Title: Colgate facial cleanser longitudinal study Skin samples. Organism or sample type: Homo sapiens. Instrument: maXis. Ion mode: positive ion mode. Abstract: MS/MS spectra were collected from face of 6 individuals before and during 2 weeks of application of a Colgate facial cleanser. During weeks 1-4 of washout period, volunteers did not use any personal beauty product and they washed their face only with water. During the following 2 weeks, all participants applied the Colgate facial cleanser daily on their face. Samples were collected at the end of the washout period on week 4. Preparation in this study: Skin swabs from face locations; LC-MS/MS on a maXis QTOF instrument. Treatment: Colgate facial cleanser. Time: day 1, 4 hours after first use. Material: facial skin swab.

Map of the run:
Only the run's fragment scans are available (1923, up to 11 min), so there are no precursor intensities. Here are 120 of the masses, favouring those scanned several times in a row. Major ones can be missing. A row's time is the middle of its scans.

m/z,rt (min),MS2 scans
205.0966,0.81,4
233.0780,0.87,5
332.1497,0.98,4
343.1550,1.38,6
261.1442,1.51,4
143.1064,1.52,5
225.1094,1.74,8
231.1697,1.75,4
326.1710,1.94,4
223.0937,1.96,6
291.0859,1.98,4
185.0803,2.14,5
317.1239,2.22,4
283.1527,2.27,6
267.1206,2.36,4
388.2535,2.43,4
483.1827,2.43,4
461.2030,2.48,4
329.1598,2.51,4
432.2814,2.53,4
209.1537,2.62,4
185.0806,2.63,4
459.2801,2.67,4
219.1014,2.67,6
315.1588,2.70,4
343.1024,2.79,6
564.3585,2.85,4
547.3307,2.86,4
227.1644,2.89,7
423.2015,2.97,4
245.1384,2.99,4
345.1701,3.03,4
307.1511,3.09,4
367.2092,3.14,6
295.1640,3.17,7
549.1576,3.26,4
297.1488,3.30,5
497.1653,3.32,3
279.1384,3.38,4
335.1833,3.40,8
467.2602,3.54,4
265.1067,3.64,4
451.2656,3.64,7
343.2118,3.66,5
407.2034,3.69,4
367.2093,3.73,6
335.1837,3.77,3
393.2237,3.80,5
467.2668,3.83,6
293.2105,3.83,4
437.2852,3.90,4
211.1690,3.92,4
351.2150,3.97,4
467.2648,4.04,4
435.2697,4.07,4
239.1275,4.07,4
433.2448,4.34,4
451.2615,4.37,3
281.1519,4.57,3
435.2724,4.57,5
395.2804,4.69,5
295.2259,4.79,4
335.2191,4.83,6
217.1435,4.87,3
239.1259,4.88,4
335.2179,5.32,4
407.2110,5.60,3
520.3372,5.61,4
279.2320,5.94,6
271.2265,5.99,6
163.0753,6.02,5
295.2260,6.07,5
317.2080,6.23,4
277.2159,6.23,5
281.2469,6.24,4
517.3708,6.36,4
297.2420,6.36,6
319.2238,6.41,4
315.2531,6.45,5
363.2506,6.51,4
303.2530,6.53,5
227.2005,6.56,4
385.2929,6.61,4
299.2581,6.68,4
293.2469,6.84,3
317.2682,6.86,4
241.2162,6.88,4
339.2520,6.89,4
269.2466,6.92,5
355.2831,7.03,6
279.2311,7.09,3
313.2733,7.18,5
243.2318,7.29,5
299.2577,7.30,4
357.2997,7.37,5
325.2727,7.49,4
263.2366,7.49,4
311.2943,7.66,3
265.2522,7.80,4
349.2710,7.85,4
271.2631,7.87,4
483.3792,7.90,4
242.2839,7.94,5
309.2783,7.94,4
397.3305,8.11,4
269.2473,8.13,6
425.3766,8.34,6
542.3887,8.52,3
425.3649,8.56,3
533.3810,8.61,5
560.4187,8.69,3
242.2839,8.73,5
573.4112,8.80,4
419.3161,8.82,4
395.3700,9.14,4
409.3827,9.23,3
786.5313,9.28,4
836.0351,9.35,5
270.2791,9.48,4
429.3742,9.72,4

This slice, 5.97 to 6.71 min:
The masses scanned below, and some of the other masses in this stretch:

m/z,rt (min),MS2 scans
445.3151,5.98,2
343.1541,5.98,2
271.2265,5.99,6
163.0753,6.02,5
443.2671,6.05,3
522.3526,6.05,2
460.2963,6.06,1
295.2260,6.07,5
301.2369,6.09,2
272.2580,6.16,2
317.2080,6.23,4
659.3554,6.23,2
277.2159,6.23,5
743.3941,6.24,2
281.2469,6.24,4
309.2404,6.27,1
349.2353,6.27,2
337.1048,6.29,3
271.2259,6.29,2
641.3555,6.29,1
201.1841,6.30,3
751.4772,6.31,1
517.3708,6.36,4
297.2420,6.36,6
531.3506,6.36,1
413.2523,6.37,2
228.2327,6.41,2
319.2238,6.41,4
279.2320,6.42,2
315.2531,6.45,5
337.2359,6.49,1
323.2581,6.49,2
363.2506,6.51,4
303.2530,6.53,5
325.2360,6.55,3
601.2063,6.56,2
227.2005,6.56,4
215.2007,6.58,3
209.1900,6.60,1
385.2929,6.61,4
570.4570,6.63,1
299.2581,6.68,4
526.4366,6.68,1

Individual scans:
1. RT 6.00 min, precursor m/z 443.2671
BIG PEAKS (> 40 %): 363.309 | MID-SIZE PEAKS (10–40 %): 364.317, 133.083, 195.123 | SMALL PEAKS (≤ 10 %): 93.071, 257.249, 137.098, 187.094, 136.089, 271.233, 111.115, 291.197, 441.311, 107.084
Tentatively CCCCCCCCCCCCOCCOCCOCCOCCOS(=O)(=O)O or a related isomer (C20H42O8S, [M+H]+).
Peak assignments:
m/z 93.071 C7H9+
m/z 195.123 C8H19O5+
m/z 257.249 C16H33O2+
m/z 363.309 C20H43O5+ loss of SO3

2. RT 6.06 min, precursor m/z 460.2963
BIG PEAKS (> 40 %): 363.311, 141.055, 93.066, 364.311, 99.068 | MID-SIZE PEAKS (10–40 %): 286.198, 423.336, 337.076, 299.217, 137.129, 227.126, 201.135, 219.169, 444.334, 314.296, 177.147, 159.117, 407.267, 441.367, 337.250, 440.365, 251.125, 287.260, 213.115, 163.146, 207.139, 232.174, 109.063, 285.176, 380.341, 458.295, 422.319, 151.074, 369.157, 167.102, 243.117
Appears at about the same time as scan 1, and the two masses fit one molecule, C20H42O8S, as [M+H]+ there and [M+NH4]+ here. So this ion is probably C20H46NO8S+.

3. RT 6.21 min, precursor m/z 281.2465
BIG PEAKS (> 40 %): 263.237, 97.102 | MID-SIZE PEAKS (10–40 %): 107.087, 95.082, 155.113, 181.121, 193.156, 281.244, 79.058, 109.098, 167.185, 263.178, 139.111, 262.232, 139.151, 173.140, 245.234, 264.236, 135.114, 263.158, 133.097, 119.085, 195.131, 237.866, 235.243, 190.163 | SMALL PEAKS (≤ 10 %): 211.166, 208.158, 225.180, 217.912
A weak lead: FA 18:2, C18H32O2, [M+H]+. Some main peaks are unassigned, so the spectrum may be mixed.

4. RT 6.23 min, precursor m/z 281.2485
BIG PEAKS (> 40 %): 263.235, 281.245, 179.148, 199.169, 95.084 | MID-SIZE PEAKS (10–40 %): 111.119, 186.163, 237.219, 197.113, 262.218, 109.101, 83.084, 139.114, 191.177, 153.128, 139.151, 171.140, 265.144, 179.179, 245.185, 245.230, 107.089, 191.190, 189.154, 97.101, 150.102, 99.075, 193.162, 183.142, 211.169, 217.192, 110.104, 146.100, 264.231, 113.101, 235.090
Small ions: 109.101 C8H13+, 97.101 C7H13+, 83.084 C6H11+. No confident formula. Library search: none.

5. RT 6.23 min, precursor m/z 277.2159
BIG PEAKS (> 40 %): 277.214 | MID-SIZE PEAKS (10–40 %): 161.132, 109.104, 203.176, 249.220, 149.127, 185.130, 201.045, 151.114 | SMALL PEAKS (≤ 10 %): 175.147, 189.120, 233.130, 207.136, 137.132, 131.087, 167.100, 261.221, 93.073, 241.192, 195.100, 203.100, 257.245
Best ion formula, uncertain: C16H30NaO2+. This ion alone may not settle the call.

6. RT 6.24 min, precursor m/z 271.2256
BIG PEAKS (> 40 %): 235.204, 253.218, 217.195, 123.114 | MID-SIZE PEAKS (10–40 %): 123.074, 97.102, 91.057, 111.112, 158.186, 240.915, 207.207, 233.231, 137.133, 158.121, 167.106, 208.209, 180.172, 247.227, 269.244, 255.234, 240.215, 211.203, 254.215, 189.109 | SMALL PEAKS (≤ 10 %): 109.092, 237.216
Losses from the precursor: 2 H2O to 235.204, 3 H2O to 217.195. Tentative formulas, best first: C16H31O3+ 0.89. Under C16H31O3+: fragment formulas: 253.218 C16H29O2+, 235.204 C16H27O+, 217.195 C16H25+, 137.133 C10H17+, 97.102 C7H13+. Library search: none.

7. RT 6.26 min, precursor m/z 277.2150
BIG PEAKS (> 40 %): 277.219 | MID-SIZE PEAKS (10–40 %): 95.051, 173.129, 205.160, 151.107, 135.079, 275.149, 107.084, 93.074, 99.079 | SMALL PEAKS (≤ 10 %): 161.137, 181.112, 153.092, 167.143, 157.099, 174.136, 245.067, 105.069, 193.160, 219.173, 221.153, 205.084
Losses from the precursor: C4H8 to 221.153. No confident formula. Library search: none.

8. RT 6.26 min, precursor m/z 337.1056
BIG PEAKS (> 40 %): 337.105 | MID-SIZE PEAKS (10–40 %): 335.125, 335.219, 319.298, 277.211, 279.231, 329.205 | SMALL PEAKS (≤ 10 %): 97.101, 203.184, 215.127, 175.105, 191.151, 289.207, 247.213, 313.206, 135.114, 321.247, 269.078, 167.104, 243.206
Best ion formula, uncertain: C18H18NaO5+. This ion alone may not settle the call.

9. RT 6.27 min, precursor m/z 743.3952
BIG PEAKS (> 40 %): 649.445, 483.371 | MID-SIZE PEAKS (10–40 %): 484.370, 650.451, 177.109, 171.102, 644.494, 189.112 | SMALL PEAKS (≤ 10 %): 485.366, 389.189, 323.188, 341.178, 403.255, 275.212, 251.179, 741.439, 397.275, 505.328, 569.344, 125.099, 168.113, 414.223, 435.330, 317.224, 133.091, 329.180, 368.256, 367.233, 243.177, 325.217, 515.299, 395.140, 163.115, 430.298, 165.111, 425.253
Best ion formula, uncertain: C34H64O15P+. Some main peaks are unassigned, so the spectrum may be mixed.

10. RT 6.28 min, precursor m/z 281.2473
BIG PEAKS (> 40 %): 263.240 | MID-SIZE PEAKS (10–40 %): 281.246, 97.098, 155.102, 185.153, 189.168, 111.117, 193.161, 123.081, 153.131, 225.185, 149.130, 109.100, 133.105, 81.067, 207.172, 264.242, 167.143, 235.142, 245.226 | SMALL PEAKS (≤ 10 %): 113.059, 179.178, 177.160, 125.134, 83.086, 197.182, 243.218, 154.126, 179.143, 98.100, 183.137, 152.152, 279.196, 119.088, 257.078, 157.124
The ion is C18H33O2+. A better scan would help confirm this.

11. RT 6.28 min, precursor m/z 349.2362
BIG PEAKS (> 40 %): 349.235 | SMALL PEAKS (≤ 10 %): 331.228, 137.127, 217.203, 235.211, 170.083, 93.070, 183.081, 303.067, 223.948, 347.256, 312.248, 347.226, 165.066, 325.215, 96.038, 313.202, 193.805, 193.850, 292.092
Best ion formula, uncertain: C21H33O4+.

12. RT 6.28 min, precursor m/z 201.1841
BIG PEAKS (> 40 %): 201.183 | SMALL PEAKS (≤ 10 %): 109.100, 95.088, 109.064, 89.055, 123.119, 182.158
Best ion formula, uncertain: C12H25O2+.

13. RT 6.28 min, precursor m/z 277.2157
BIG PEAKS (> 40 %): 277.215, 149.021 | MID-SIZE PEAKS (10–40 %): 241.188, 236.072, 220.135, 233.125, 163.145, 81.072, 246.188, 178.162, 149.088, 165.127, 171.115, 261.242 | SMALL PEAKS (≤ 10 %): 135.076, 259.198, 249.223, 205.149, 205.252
The ion is C18H29O2+. A better scan would help confirm this. Some main peaks are unassigned, so the spectrum may be mixed.

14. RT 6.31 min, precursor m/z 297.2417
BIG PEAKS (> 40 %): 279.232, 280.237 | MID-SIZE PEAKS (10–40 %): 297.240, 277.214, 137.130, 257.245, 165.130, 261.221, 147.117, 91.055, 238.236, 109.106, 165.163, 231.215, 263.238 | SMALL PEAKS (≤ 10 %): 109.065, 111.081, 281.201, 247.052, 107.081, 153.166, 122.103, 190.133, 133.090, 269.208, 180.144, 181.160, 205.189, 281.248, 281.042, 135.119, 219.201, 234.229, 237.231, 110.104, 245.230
The ion is C18H33O3+.

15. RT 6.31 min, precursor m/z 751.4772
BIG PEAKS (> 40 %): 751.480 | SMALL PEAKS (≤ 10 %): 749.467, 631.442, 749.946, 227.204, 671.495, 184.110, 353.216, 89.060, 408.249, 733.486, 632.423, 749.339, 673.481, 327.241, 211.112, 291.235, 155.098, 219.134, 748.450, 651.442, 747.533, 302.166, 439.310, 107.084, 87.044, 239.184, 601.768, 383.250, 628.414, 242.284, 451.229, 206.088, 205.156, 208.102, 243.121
Best ion formula, uncertain: C36H72NaO14+. This ion alone may not settle the call.

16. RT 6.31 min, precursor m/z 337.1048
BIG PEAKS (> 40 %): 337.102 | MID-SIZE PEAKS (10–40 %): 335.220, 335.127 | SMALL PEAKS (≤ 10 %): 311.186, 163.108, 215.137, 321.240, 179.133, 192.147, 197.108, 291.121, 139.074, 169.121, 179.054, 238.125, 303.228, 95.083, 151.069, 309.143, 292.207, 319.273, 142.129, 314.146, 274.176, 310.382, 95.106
Best ion formula, uncertain: C18H18NaO5+. This ion alone may not settle the call.

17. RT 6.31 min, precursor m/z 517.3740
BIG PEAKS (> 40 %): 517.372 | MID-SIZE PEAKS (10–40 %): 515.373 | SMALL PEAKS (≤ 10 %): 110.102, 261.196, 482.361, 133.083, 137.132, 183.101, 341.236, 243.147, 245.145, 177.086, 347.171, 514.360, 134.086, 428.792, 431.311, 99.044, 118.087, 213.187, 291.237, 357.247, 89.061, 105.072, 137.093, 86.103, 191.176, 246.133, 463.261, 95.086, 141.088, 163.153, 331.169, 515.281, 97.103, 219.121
Best ion formula, uncertain: C26H54NaO8+. This ion alone may not settle the call.

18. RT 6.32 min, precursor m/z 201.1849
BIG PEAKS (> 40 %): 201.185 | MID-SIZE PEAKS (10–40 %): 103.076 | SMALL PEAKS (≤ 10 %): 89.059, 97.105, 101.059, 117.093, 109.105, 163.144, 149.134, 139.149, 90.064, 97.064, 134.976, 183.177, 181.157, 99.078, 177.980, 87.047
Tentatively Dodecanoic acid, CCCCCCCCCCCC(=O)O or a related isomer (C12H24O2, [M+H]+). A better scan would help confirm this.
Peak assignments:
m/z 97.064 C6H9O+
m/z 101.059 C5H9O2+
m/z 103.076 C5H11O2+ loss of C7H14
m/z 139.149 C10H19+ loss of C2H6O2
m/z 149.134 C11H17+
m/z 201.185 C12H25O2+ (precursor)

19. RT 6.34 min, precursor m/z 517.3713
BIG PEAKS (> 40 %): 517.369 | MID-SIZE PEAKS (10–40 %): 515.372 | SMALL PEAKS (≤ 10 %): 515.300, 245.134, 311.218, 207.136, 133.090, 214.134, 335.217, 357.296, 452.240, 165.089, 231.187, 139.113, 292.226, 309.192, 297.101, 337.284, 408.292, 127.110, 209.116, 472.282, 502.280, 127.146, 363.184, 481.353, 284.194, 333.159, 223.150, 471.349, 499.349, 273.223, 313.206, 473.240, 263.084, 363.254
Best ion formula, uncertain: C26H54NaO8+. This ion alone may not settle the call.

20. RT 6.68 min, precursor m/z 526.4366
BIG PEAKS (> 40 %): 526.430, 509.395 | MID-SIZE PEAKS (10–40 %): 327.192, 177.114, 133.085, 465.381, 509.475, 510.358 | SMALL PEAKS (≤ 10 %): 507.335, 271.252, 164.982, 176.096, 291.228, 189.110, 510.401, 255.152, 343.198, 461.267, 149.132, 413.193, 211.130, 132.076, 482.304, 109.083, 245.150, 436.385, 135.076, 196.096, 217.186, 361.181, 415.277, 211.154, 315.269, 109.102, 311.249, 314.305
Small ions: 149.132 C11H17+, 109.102 C8H13+. Tentative formulas, best first: C33H56N3O2+ 0.13. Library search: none.

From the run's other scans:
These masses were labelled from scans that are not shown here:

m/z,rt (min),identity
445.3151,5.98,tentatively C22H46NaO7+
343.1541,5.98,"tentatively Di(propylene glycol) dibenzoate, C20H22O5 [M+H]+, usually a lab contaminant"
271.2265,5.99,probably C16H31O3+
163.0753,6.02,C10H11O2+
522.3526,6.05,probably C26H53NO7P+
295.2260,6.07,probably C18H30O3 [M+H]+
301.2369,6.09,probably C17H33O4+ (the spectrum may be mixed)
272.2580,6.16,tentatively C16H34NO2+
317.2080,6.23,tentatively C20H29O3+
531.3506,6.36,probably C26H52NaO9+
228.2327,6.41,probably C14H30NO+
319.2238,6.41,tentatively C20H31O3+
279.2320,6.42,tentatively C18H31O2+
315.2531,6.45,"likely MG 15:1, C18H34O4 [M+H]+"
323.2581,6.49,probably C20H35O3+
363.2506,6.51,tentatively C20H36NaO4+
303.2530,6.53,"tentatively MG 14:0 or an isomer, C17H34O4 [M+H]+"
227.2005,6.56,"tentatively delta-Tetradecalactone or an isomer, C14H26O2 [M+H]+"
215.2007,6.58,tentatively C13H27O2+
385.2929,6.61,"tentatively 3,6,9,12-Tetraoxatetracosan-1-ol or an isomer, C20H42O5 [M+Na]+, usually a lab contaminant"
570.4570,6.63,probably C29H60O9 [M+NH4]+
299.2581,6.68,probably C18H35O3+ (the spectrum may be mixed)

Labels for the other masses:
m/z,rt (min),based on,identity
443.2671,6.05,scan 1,"tentatively CCCCCCCCCCCCOCCOCCOCCOCCOS(=O)(=O)O or an isomer, C20H42O8S [M+H]+, usually a lab contaminant"
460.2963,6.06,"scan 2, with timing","probably [M+NH4]+ of the molecule that gives 443.2671 (tentatively CCCCCCCCCCCCOCCOCCOCCOCCOS(=O)(=O)O or an isomer), usually a lab contaminant"
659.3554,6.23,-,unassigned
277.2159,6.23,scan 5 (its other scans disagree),tentatively C16H30NaO2+
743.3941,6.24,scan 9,tentatively C34H64O15P+ (the spectrum may be mixed)
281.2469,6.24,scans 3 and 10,"tentatively FA 18:2, C18H32O2 [M+H]+ (the spectrum may be mixed)"
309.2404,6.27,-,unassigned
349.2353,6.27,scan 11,tentatively C21H33O4+
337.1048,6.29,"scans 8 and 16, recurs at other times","tentatively C18H18NaO5+ (perhaps background, or a peak's tail)"
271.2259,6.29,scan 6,unassigned
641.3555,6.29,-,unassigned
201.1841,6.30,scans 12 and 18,"tentatively Dodecanoic acid or an isomer, C12H24O2 [M+H]+"
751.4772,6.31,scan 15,tentatively C36H72NaO14+
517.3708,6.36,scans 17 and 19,"tentatively C26H54NaO8+, in a PEG-type series, so probably a contaminant"
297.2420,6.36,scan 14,"probably C18H33O3+, in a PEG-type series, so probably a contaminant"
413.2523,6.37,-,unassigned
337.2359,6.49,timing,probably [M+Na]+ of the molecule that gives 315.2531 (likely MG 15:1)
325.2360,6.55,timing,probably [M+Na]+ of the molecule that gives 303.2530 (tentatively MG 14:0 or an isomer)
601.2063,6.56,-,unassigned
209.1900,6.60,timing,probably [M+H-H2O]+ of the molecule that gives 227.2005 (tentatively delta-Tetradecalactone or an isomer)
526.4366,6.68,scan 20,unassigned

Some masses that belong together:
- At 6.05 min, 2 masses probably come from one molecule, tentatively CCCCCCCCCCCCOCCOCCOCCOCCOS(=O)(=O)O or an isomer (C20H42O8S), usually a lab contaminant: 443.2671 [M+H]+ and 460.2963 [M+NH4]+.
- At 6.45 min, 2 masses probably come from one molecule, likely MG 15:1 (C18H34O4): 315.2531 [M+H]+ and 337.2359 [M+Na]+.
- At 6.53 min, 2 masses probably come from one molecule, tentatively MG 14:0 or an isomer (C17H34O4): 303.2530 [M+H]+ and 325.2360 [M+Na]+.
- At 6.56 min, 2 masses probably come from one molecule, tentatively delta-Tetradecalactone or an isomer (C14H26O2): 227.2005 [M+H]+ and 209.1900 [M+H-H2O]+.